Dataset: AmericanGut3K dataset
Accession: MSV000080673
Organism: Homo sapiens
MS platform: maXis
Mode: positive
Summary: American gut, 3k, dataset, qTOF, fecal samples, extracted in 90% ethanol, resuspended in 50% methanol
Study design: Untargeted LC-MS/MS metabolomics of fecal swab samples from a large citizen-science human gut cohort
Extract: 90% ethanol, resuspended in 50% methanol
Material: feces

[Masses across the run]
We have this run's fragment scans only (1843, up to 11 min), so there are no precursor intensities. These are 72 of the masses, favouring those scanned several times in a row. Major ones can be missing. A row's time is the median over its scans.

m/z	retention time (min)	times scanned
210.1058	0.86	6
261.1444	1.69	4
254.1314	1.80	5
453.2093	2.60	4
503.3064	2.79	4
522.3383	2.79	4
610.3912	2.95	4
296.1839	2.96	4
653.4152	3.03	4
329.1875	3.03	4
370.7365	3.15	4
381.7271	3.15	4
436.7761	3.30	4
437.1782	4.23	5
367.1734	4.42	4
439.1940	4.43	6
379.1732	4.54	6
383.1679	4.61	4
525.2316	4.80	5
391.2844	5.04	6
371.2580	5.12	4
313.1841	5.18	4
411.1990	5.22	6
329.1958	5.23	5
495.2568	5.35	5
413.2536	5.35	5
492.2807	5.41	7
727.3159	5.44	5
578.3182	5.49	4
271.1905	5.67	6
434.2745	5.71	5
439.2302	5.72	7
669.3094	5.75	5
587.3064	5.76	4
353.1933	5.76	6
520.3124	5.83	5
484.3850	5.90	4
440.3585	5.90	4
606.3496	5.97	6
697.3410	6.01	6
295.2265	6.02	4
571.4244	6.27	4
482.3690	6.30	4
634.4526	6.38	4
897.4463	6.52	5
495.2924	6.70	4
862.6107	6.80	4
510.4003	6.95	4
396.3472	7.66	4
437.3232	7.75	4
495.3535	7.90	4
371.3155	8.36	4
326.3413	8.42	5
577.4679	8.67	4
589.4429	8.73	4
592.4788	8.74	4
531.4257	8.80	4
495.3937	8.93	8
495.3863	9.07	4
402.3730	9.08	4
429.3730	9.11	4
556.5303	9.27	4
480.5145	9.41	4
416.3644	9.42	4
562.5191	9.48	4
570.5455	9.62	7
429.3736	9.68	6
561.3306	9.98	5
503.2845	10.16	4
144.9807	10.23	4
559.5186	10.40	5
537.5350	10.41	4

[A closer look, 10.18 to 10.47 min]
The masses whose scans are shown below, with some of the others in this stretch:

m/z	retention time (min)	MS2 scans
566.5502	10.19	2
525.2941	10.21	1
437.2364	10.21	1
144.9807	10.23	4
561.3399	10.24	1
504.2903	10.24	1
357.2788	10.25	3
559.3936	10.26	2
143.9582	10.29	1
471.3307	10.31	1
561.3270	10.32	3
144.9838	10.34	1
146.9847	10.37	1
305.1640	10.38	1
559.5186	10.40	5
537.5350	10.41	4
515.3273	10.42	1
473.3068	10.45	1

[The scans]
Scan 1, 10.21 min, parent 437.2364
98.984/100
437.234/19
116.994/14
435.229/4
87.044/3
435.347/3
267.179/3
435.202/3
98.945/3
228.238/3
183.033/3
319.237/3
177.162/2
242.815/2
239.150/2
Ranked ion formulas (unconfirmed): C18H38NaO10+ 0.17.

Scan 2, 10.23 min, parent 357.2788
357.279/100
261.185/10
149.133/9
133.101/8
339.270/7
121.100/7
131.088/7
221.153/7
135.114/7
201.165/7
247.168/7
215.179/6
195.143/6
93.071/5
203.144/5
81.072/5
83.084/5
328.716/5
Composition C24H37O2+; not identified further. A better scan would help confirm this.

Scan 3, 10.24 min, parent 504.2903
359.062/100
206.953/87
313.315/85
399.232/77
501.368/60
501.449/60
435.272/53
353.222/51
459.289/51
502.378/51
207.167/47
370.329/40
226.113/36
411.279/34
Tentative composition C26H43NNaO7+. A better scan would help confirm this.

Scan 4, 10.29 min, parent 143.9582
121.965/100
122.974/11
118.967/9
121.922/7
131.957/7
Likely inorganic or metal-containing ion. A better scan would help confirm this. Estimated probability 0.65.

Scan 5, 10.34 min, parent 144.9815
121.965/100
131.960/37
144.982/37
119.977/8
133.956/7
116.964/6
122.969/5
Likely inorganic or metal-containing ion. Estimated probability 0.80.

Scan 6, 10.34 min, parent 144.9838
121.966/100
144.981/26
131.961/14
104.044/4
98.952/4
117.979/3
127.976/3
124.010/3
Tentative composition C5H2N2NaS+. A better scan would help confirm this. Much of the strong signal is not assigned to this ion.

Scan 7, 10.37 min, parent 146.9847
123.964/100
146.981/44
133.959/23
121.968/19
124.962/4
Likely inorganic or metal-containing ion. Estimated probability 0.80.

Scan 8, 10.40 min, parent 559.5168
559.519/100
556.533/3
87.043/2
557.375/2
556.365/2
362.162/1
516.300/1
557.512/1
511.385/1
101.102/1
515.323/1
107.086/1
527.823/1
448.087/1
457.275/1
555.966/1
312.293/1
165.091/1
Tentative composition C34H68N2NaO2+. This ion alone may not settle the call.

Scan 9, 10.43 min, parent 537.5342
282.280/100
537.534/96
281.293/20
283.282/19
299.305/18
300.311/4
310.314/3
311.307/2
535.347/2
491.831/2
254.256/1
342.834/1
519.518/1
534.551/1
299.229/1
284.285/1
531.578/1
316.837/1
[M+H]+ of C34H68N2O2; a weak lead is N-[2-(hexadecanoylamino)ethyl]hexadecanamide, CCCCCCCCCCCCCCCC(=O)NCCNC(=O)CCCCCCCCCCCCCCC or something close to it. Estimated probability 0.68.
Peak assignments:
  537.534 C34H69N2O2+ precursor
  299.305 C18H39N2O+
  282.280 C18H36NO+
  281.293 C18H37N2+

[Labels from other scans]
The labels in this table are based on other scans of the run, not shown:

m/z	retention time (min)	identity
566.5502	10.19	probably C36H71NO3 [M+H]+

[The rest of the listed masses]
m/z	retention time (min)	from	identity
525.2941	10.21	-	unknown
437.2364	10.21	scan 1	unknown
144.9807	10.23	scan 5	probably an inorganic or metal-containing ion
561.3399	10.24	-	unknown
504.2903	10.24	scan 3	tentatively C26H43NNaO7+
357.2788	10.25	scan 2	probably C24H37O2+
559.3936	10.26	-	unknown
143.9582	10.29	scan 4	probably an inorganic or metal-containing ion
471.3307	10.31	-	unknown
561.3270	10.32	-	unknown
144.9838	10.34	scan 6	tentatively C5H2N2NaS+ (the spectrum may be mixed)
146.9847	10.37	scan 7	probably an inorganic or metal-containing ion
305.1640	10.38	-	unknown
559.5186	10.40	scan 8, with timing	probably [M+Na]+ of the molecule that gives 537.5350 (tentatively N-[2-(hexadecanoylamino)ethyl]hexadecanamide or an isomer), usually a lab contaminant
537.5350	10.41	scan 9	tentatively N-[2-(hexadecanoylamino)ethyl]hexadecanamide or an isomer, C34H68N2O2 [M+H]+, usually a lab contaminant
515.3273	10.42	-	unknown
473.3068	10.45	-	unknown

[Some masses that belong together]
- At 10.41 min, 2 masses probably come from one molecule, tentatively N-[2-(hexadecanoylamino)ethyl]hexadecanamide or an isomer (C34H68N2O2), usually a lab contaminant: 537.5350 [M+H]+ and 559.5186 [M+Na]+.